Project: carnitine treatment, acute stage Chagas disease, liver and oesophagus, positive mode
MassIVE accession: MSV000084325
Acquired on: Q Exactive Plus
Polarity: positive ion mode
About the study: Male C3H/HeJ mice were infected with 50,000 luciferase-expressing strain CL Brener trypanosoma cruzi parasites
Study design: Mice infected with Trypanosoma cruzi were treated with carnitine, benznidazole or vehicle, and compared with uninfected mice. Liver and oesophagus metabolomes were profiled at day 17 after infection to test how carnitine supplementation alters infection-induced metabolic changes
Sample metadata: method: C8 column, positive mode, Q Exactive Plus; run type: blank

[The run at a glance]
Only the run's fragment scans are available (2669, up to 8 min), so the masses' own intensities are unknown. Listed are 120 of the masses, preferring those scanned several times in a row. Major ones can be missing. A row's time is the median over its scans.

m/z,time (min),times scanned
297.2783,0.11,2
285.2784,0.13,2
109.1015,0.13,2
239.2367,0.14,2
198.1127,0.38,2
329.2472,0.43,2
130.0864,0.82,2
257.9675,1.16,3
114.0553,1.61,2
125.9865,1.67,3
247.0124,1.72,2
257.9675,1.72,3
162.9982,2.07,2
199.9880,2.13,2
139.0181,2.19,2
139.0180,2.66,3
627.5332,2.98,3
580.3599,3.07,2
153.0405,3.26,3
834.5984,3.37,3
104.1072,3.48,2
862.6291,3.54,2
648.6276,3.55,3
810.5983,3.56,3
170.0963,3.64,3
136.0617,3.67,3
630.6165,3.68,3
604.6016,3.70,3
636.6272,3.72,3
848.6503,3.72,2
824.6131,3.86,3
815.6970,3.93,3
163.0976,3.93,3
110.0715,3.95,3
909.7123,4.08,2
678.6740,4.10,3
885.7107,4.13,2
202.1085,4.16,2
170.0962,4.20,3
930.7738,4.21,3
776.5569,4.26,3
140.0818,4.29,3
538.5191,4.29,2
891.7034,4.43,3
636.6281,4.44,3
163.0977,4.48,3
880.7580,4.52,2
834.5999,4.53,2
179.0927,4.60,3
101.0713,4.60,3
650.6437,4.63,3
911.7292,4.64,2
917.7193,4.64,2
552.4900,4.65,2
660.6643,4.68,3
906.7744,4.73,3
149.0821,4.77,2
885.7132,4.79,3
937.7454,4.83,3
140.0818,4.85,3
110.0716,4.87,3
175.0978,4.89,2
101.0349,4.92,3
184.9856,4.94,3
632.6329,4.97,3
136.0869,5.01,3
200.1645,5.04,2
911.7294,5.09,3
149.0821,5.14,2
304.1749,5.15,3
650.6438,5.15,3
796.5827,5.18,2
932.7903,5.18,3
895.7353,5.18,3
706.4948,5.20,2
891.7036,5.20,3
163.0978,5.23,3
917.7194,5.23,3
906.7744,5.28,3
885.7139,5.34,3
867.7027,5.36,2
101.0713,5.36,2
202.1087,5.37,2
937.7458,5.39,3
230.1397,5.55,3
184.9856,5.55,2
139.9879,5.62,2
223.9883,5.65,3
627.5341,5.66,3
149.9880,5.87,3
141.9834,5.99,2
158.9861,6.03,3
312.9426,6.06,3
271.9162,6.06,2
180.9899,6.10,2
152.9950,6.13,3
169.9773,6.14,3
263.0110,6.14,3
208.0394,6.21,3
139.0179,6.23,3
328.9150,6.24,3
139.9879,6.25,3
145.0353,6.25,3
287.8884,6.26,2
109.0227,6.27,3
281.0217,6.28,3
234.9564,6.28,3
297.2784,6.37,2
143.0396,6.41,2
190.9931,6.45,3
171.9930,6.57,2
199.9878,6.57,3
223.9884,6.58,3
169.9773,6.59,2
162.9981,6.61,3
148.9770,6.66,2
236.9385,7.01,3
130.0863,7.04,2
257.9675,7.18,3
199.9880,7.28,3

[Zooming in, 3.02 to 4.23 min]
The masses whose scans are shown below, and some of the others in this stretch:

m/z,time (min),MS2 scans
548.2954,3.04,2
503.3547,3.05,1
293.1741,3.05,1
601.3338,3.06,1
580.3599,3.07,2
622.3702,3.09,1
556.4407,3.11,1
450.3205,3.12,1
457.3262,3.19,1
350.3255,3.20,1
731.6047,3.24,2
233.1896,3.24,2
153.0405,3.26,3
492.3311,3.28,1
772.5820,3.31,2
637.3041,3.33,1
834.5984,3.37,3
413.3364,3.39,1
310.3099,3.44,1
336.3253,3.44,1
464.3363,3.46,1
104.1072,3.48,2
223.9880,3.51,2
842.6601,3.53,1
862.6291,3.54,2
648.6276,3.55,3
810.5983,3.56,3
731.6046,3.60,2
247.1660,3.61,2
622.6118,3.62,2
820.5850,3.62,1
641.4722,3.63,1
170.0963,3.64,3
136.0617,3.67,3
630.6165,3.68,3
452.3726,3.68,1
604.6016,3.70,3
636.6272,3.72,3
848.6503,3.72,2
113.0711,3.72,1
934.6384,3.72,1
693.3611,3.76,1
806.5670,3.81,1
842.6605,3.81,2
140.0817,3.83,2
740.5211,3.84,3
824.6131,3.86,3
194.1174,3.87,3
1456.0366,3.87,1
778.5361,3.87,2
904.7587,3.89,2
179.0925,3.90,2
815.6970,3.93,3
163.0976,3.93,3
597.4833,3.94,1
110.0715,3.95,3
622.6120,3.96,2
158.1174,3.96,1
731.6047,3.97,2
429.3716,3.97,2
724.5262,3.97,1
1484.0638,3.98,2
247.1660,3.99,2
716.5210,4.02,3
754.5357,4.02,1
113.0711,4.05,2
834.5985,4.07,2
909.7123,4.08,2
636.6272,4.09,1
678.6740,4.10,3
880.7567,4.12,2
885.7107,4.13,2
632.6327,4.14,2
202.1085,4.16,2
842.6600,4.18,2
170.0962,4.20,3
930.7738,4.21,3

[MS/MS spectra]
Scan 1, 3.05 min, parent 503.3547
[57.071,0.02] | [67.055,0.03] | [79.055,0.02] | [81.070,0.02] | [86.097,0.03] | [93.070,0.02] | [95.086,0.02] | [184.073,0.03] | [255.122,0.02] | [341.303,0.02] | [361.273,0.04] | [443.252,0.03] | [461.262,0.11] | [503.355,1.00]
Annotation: Losses from the precursor: C6H10O5 to 341.303. Small ions: 95.086 C7H11+, 93.070 C7H9+, 86.097 C5H12N+, 81.070 C6H9+, 79.055 C6H7+, 67.055 C5H7+, 57.071 C4H9+.

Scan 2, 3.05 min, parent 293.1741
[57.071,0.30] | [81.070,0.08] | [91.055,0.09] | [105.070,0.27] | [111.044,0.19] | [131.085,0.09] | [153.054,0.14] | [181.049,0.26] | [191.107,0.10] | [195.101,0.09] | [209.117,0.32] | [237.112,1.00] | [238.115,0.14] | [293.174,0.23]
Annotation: C17H25O4+; most likely C17H24O4 as [M+H]+. No structure assigned. Confidence 0.78.
Peak formulas, by exact mass:
293.174 C17H25O4+ (precursor)
237.112 C13H17O4+ (C4H8 lost)
209.117 C12H17O3+ (C5H8O lost)
195.101 C11H15O3+ (C6H10O lost)
191.107 C12H15O2+ (C5H10O2 lost)
181.049 C9H9O4+ (C8H16 lost)
153.054 C8H9O3+ (C9H16O lost)
131.085 C10H11+ (C7H14O4 lost)
111.044 C6H7O2+ (C11H18O2 lost)
105.070 C8H9+ (C9H16O4 lost)
91.055 C7H7+
81.070 C6H9+
57.071 C4H9+

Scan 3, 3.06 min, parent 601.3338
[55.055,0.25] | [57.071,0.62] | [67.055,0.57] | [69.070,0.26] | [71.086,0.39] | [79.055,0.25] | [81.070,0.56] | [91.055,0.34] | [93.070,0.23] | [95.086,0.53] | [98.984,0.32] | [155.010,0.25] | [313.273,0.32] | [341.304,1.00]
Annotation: Likely the lipid LPI 18:0 (C27H53O12P, [M+H]+). Confidence 0.80.
Peak formulas, by exact mass:
341.304 C21H41O3+
313.273 C19H37O3+
155.010 C3H8O5P+
98.984 H4O4P+
95.086 C7H11+
93.070 C7H9+
91.055 C7H7+
81.070 C6H9+
79.055 C6H7+
71.086 C5H11+
69.070 C5H9+
67.055 C5H7+
57.071 C4H9+
55.055 C4H7+

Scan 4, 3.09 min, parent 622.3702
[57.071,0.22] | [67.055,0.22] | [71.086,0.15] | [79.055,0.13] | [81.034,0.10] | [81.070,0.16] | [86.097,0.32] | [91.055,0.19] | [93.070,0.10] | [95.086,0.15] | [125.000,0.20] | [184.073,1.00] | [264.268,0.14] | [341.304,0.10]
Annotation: Best ion formula, uncertain: C30H57NO10P+. Confidence 0.58.
Peak formulas, by exact mass:
341.304 C21H41O3+
264.268 C18H34N+
184.073 C5H15NO4P+
125.000 C2H6O4P+
95.086 C7H11+
93.070 C7H9+
91.055 C7H7+
86.097 C5H12N+
81.070 C6H9+
81.034 C5H5O+
79.055 C6H7+
71.086 C5H11+
67.055 C5H7+
57.071 C4H9+

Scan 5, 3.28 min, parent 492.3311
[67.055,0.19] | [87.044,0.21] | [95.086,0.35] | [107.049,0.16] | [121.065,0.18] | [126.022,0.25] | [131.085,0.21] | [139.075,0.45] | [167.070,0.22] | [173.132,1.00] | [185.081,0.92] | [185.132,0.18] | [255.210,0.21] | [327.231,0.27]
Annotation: Best ion formula, uncertain: C28H46NO6+. Confidence 0.80.
Peak formulas, by exact mass:
255.210 C19H27+
185.132 C14H17+
185.081 C9H13O4+
173.132 C13H17+
167.070 C9H11O3+
139.075 C8H11O2+
131.085 C10H11+
121.065 C8H9O+
107.049 C7H7O+
95.086 C7H11+
87.044 C4H7O2+
67.055 C5H7+

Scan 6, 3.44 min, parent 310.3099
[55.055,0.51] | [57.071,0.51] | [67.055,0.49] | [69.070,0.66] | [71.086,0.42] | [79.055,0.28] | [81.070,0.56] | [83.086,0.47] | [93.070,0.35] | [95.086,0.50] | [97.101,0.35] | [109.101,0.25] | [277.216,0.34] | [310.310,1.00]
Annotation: C20H40NO+; most likely C20H39NO as [M+H]+. No structure assigned. Confidence 0.83.
Peak formulas, by exact mass:
310.310 C20H40NO+ (precursor)
109.101 C8H13+
97.101 C7H13+
95.086 C7H11+
93.070 C7H9+
83.086 C6H11+
81.070 C6H9+
79.055 C6H7+
71.086 C5H11+
69.070 C5H9+
67.055 C5H7+
57.071 C4H9+
55.055 C4H7+

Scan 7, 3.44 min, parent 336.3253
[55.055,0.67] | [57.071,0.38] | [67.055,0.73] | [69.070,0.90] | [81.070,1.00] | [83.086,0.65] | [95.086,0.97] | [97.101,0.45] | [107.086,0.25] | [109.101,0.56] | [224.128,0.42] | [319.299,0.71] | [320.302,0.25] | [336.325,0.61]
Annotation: A weak lead: FA 22:2 amide, C22H41NO, [M+H]+. Confidence 0.61.
Peak formulas, by exact mass:
336.325 C22H42NO+ (precursor)
319.299 C22H39O+ (NH3 lost)
109.101 C8H13+
107.086 C8H11+
97.101 C7H13+
95.086 C7H11+
83.086 C6H11+
81.070 C6H9+
69.070 C5H9+
67.055 C5H7+
57.071 C4H9+
55.055 C4H7+

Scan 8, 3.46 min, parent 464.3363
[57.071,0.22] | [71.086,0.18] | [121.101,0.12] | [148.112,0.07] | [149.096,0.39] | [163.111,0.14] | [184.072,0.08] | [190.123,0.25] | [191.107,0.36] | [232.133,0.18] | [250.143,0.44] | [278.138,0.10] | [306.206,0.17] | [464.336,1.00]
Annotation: Best ion formula, uncertain: C27H46NO5+. Confidence 0.81.
Peak formulas, by exact mass:
464.336 C27H46NO5+ (precursor)
306.206 C18H28NO3+ (C9H18O2 lost)
250.143 C14H20NO3+
232.133 C14H18NO2+
191.107 C12H15O2+
190.123 C12H16NO+
163.111 C11H15O+
149.096 C10H13O+
148.112 C10H14N+
121.101 C9H13+
71.086 C5H11+
57.071 C4H9+

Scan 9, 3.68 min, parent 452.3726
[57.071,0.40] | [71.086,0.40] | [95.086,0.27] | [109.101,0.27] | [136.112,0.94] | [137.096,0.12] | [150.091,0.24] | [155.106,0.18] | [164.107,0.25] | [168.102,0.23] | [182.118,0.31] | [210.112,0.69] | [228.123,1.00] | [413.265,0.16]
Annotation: Best ion formula, uncertain: C27H50NO4+. Confidence 0.76.
Peak formulas, by exact mass:
228.123 C11H18NO4+
210.112 C11H16NO3+
182.118 C10H16NO2+
168.102 C9H14NO2+
164.107 C10H14NO+
155.106 C9H15O2+
150.091 C9H12NO+
137.096 C9H13O+
136.112 C9H14N+
109.101 C8H13+
95.086 C7H11+
71.086 C5H11+
57.071 C4H9+

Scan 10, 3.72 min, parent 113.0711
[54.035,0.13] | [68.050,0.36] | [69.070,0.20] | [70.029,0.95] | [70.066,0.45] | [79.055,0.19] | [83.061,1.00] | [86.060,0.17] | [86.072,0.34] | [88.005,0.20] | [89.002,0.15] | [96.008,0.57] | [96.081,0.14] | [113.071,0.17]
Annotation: C5H9N2O+; most likely C5H8N2O as [M+H]+. No structure assigned. Confidence 0.85.
Peak formulas, by exact mass:
113.071 C5H9N2O+ (precursor)
86.060 C4H8NO+ (HCN lost)
83.061 C4H7N2+ (CH2O lost)
70.066 C4H8N+ (HNCO lost)
70.029 C3H4NO+ (C2H5N lost)
68.050 C4H6N+ (CH3NO lost)
54.035 C3H4N+ (C2H5NO lost)

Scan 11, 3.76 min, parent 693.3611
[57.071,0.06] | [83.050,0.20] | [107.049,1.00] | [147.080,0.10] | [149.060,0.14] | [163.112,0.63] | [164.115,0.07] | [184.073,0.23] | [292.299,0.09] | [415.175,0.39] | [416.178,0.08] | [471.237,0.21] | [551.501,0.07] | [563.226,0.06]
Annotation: Small ions: 107.049 C7H7O+, 83.050 C5H7O+, 57.071 C4H9+.

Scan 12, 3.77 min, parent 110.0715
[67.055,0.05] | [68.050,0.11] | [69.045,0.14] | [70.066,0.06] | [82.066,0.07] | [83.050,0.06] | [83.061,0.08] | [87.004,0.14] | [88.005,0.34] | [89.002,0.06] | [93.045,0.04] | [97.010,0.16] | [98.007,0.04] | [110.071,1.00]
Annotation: Ion formula C5H8N3+; adduct and structure open.

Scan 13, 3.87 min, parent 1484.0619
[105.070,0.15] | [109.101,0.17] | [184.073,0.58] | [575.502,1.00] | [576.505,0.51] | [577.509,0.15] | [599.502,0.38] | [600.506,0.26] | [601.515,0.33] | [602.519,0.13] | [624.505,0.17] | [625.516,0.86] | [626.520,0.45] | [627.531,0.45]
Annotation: Best ion formula, uncertain: C82H153N2O16P2+. This ion alone may not settle the call. Some main peaks are unassigned, so the spectrum may be mixed.

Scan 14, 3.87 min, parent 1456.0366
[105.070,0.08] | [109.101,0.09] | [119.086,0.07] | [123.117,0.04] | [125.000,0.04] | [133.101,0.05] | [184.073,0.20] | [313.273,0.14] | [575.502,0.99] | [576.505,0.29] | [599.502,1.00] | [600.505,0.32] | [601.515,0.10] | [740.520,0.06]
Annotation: Best ion formula, uncertain: C80H149N2O16P2+. This ion alone may not settle the call. Some main peaks are unassigned, so the spectrum may be mixed.

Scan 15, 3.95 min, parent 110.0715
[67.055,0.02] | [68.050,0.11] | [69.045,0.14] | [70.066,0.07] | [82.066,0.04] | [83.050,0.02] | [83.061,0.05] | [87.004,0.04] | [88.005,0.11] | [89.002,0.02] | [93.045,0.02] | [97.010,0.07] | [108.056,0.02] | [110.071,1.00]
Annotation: Ion formula C5H8N3+; adduct and structure open. Confidence 0.99.
Peak formulas, by exact mass:
110.071 C5H8N3+ (precursor)
93.045 C5H5N2+ (NH3 lost)
83.061 C4H7N2+ (HCN lost)
70.066 C4H8N+ (CN2 lost)
69.045 C3H5N2+ (C2H3N lost)
68.050 C4H6N+ (CH2N2 lost)

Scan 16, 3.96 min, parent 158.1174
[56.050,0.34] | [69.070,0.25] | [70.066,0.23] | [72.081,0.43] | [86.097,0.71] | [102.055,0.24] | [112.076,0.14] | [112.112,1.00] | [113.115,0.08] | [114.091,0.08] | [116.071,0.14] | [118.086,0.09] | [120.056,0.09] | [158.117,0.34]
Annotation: C8H16NO2+; most likely C8H15NO2 as [M+H]+. No structure assigned. Confidence 0.86.
Candidates for C8H15NO2 [M+H]+, with the chance of each:
2-(ethenylamino)-4-methylpentanoic acid, C=CNC(CC(C)C)C(=O)O 0.13
2-methyl-4-(2-methylpropyl)-1,3-oxazolidin-5-one, CC(C)CC1NC(C)OC1=O 0.04
not listed 0.83
Peak formulas, by exact mass:
158.117 C8H16NO2+ (precursor)
118.086 C5H12NO2+ (C3H4 lost)
116.071 C5H10NO2+ (C3H6 lost)
114.091 C6H12NO+ (C2H4O lost)
112.112 C7H14N+ (CH2O2 lost)
112.076 C6H10NO+ (C2H6O lost)
102.055 C4H8NO2+ (C4H8 lost)
86.097 C5H12N+ (C3H4O2 lost)
72.081 C4H10N+ (C4H6O2 lost)
70.066 C4H8N+ (C4H8O2 lost)
69.070 C5H9+ (C3H7NO2 lost)
56.050 C3H6N+ (C5H10O2 lost)

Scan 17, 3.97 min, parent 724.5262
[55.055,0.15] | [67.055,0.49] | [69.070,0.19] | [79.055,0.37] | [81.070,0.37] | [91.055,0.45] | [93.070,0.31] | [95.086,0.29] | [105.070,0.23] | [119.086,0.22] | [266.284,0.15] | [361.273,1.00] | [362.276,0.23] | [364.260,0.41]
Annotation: Ion formula C41H75NO7P+; adduct and structure open. Confidence 1.00.
Peak formulas, by exact mass:
364.260 C18H39NO4P+
361.273 C23H37O3+
266.284 C18H36N+
119.086 C9H11+
105.070 C8H9+
95.086 C7H11+
93.070 C7H9+
91.055 C7H7+
81.070 C6H9+
79.055 C6H7+
69.070 C5H9+
67.055 C5H7+
55.055 C4H7+

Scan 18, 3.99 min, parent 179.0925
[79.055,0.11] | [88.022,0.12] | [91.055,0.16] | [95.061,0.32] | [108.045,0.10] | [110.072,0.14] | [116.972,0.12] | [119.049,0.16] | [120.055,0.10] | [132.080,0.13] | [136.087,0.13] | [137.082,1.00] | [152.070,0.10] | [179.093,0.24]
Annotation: Ion formula C8H11N4O+; adduct and structure open. Confidence 0.99.
Peak formulas, by exact mass:
179.093 C8H11N4O+ (precursor)
137.082 C6H9N4+ (C2H2O lost)
136.087 C7H10N3+ (HNCO lost)
120.055 C6H6N3+ (C2H5NO lost)
110.072 C5H8N3+ (C3H3NO lost)
108.045 C6H6NO+ (C2H5N3 lost)
95.061 C5H7N2+ (C3H4N2O lost)
79.055 C6H7+ (C2H4N4O lost)

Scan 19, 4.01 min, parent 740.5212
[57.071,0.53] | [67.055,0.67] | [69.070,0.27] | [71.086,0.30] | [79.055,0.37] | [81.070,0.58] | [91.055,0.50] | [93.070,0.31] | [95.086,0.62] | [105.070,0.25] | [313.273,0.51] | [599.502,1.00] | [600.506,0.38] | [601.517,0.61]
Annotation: PE 36:4, C41H74NO8P, [M+H]+; phosphatidylethanolamine by its class-specific fragments.
Peak formulas, by exact mass:
599.502 C39H67O4+ (C2H8NO4P lost)
313.273 C19H37O3+
105.070 C8H9+
95.086 C7H11+
93.070 C7H9+
91.055 C7H7+
81.070 C6H9+
79.055 C6H7+
71.086 C5H11+
69.070 C5H9+
67.055 C5H7+
57.071 C4H9+

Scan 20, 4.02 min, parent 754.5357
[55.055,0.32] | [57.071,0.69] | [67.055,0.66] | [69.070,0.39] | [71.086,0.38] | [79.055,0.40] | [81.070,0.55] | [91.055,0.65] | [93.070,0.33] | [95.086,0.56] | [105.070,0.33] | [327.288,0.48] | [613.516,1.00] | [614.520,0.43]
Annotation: Ion formula C42H77NO8P+; adduct and structure open. Confidence 1.00.
Peak formulas, by exact mass:
327.288 C20H39O3+
105.070 C8H9+
95.086 C7H11+
93.070 C7H9+
91.055 C7H7+
81.070 C6H9+
79.055 C6H7+
71.086 C5H11+
69.070 C5H9+
67.055 C5H7+
57.071 C4H9+
55.055 C4H7+

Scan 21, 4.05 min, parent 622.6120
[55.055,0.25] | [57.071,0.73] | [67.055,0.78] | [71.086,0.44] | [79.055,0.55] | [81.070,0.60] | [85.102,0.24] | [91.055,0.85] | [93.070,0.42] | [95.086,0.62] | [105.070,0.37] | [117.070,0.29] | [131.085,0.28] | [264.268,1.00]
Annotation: Lipid: Cer 18:1;O2/22:0 (C40H79NO3, [M+H]+). Double-bond positions are not determined.
Peak formulas, by exact mass:
264.268 C18H34N+
131.085 C10H11+
117.070 C9H9+
105.070 C8H9+
95.086 C7H11+
93.070 C7H9+
91.055 C7H7+
85.102 C6H13+
81.070 C6H9+
79.055 C6H7+
71.086 C5H11+
67.055 C5H7+
57.071 C4H9+
55.055 C4H7+

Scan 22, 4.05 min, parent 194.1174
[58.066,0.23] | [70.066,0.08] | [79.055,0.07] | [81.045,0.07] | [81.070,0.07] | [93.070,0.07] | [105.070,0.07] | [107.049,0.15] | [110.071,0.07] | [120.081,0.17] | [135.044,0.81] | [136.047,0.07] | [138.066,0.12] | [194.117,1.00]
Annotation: Ion formula C11H16NO2+; adduct and structure open. Confidence 0.99.
Peak formulas, by exact mass:
194.117 C11H16NO2+ (precursor)
135.044 C8H7O2+ (C3H9N lost)
120.081 C8H10N+ (C3H6O2 lost)
107.049 C7H7O+ (C4H9NO lost)
105.070 C8H9+ (C3H7NO2 lost)
93.070 C7H9+ (C4H7NO2 lost)
81.070 C6H9+ (C5H7NO2 lost)
79.055 C6H7+ (C5H9NO2 lost)
70.066 C4H8N+ (C7H8O2 lost)
58.066 C3H8N+ (C8H8O2 lost)

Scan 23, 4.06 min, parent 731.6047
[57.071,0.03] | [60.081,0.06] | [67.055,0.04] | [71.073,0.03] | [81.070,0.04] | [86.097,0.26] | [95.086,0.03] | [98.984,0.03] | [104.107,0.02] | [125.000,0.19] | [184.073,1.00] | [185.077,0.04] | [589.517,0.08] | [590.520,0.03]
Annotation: Lipid: SM 36:1;O2 (C41H83N2O6P, [M+H]+). Sum composition; the individual chains are not resolved.
Peak formulas, by exact mass:
184.073 C5H15NO4P+
125.000 C2H6O4P+
86.097 C5H12N+
67.055 C5H7+
60.081 C3H10N+

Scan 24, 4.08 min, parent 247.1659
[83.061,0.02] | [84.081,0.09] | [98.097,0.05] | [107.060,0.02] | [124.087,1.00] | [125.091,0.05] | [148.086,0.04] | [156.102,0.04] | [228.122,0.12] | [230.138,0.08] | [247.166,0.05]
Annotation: Ion formula C12H19N6+; adduct and structure open. Confidence 0.99.
Peak formulas, by exact mass:
247.166 C12H19N6+ (precursor)
148.086 C8H10N3+ (C4H9N3 lost)
124.087 C6H10N3+ (C6H9N3 lost)
98.097 C6H12N+ (C6H7N5 lost)
84.081 C5H10N+ (C7H9N5 lost)

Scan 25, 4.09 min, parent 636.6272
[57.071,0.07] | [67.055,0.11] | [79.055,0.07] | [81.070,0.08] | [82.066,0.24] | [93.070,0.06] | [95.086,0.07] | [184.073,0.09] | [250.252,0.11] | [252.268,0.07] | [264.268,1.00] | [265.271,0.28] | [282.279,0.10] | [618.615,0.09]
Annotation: [M+H]+ of Cer 18:1;O2/23:0, C41H81NO3 (rule-based lipid annotation).
Peak formulas, by exact mass:
282.279 C18H36NO+
264.268 C18H34N+
252.268 C17H34N+
95.086 C7H11+
93.070 C7H9+
82.066 C5H8N+
81.070 C6H9+
79.055 C6H7+
67.055 C5H7+
57.071 C4H9+

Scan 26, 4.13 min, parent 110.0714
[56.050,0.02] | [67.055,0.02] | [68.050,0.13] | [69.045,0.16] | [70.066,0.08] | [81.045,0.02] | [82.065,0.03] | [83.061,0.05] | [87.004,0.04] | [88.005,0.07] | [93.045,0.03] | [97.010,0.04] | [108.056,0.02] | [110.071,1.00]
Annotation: Ion formula C5H8N3+; adduct and structure open. Confidence 1.00.
Peak formulas, by exact mass:
110.071 C5H8N3+ (precursor)
93.045 C5H5N2+ (NH3 lost)
83.061 C4H7N2+ (HCN lost)
81.045 C4H5N2+ (CH3N lost)
70.066 C4H8N+ (CN2 lost)
69.045 C3H5N2+ (C2H3N lost)
68.050 C4H6N+ (CH2N2 lost)
56.050 C3H6N+ (C2H2N2 lost)

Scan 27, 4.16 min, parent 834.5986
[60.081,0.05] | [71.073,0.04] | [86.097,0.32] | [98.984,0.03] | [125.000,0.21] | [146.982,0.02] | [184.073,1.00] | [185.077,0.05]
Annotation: [M+H]+ of PC 40:6, C48H84NO8P. Confidence 0.99.
Peak formulas, by exact mass:
184.073 C5H15NO4P+
125.000 C2H6O4P+
86.097 C5H12N+
60.081 C3H10N+

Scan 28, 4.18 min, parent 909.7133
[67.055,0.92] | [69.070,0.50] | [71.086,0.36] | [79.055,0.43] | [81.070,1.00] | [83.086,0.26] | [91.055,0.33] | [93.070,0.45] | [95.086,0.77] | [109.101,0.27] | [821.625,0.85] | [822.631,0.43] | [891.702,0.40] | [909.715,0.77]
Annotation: Best ion formula, uncertain: C55H98NaO8+.
Peak formulas, by exact mass:
909.715 C55H98NaO8+ (precursor)
891.702 C55H96NaO7+ (H2O lost)
821.625 C50H86NaO7+ (C5H12O lost)
109.101 C8H13+
95.086 C7H11+
93.070 C7H9+
91.055 C7H7+
83.086 C6H11+
81.070 C6H9+
79.055 C6H7+
71.086 C5H11+
69.070 C5H9+
67.055 C5H7+

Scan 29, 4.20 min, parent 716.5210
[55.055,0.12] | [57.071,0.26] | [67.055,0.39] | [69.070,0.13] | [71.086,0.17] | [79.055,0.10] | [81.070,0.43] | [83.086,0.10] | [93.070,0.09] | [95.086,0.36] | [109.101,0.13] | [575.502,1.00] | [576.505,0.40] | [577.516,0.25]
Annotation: Ion formula C39H75NO8P+; adduct and structure open. Confidence 1.00. Class: Glycerophospholipids.
Peak formulas, by exact mass:
575.502 C37H67O4+ (C2H8NO4P lost)
109.101 C8H13+
95.086 C7H11+
93.070 C7H9+
83.086 C6H11+
81.070 C6H9+
79.055 C6H7+
71.086 C5H11+
69.070 C5H9+
67.055 C5H7+
57.071 C4H9+
55.055 C4H7+

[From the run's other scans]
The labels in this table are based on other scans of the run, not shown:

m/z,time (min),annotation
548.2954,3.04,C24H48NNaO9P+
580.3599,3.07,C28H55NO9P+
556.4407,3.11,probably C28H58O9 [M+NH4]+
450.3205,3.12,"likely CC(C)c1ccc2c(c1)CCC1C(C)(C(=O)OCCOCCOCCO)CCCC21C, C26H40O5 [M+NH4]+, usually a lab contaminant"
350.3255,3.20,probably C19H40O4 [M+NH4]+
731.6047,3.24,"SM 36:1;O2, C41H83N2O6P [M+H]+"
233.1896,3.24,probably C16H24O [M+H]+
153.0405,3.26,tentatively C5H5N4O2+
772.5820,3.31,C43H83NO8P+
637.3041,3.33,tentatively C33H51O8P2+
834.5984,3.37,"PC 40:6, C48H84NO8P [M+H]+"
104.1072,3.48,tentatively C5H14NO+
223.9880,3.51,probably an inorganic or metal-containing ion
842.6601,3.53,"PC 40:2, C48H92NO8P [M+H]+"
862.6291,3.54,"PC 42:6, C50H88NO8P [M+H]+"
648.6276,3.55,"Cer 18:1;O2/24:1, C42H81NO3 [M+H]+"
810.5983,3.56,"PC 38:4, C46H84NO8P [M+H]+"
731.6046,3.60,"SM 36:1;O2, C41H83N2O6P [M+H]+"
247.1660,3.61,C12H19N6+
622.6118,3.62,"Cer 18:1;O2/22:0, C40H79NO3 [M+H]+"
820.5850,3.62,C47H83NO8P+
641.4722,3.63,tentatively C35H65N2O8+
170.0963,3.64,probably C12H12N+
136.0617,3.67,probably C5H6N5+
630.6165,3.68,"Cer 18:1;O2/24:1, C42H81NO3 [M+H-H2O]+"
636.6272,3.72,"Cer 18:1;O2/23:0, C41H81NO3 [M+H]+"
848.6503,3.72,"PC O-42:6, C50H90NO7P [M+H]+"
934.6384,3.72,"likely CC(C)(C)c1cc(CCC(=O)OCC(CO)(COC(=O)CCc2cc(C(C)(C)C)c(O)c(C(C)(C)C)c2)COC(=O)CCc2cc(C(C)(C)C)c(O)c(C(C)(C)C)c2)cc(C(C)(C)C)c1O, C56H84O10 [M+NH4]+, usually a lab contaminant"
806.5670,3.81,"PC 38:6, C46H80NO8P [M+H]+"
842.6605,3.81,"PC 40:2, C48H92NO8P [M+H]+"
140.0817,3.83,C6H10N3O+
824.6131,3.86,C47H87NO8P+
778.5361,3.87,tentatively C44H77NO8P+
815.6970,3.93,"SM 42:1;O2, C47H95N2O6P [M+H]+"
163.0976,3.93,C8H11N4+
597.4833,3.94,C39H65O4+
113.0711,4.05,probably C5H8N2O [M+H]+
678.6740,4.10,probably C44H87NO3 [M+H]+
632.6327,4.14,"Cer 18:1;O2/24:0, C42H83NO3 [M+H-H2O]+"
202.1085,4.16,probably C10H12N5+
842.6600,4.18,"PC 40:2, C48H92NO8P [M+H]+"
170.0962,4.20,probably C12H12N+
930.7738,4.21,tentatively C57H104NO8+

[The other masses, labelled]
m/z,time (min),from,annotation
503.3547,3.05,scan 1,unlabelled
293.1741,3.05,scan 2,probably C17H24O4 [M+H]+
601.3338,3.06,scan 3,"likely LPI 18:0, C27H53O12P [M+H]+"
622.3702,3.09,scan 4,tentatively C30H57NO10P+
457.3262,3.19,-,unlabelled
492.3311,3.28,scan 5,tentatively C28H46NO6+
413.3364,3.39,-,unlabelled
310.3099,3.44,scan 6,probably C20H39NO [M+H]+
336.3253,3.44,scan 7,"tentatively FA 22:2 amide, C22H41NO [M+H]+, usually a lab contaminant"
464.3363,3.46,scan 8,tentatively C27H46NO5+
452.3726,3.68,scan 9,tentatively C27H50NO4+
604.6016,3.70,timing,probably [M+H-H2O]+ of the molecule that gives 622.6118 (Cer 18:1;O2/22:0)
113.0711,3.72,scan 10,probably C5H8N2O [M+H]+
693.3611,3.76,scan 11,unlabelled
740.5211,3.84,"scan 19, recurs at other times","PE 36:4, C41H74NO8P [M+H]+ (perhaps background, or a peak's tail)"
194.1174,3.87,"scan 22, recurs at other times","C11H16NO2+ (perhaps background, or a peak's tail)"
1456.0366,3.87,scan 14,tentatively C80H149N2O16P2+ (the spectrum may be mixed)
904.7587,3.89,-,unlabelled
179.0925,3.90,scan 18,C8H11N4O+
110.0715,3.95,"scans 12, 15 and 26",probably C5H8N3+
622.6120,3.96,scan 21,"Cer 18:1;O2/22:0, C40H79NO3 [M+H]+"
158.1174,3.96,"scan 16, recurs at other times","probably C8H15NO2 [M+H]+ (perhaps background, or a peak's tail)"
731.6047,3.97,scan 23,"SM 36:1;O2, C41H83N2O6P [M+H]+"
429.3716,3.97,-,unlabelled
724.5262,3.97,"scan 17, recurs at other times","C41H75NO7P+ (perhaps background, or a peak's tail)"
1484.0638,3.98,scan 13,tentatively C82H153N2O16P2+ (the spectrum may be mixed)
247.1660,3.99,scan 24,C12H19N6+
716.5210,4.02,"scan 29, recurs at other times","C39H75NO8P+ (perhaps background, or a peak's tail)"
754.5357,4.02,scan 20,C42H77NO8P+
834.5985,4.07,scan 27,"PC 40:6, C48H84NO8P [M+H]+"
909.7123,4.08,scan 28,tentatively C55H98NaO8+
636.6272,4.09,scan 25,"Cer 18:1;O2/23:0, C41H81NO3 [M+H]+"
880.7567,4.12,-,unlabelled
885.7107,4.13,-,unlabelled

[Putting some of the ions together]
- At 3.62 min, 2 masses probably come from one molecule, Cer 18:1;O2/22:0 (C40H79NO3): 622.6118 [M+H]+ and 604.6016 [M+H-H2O]+.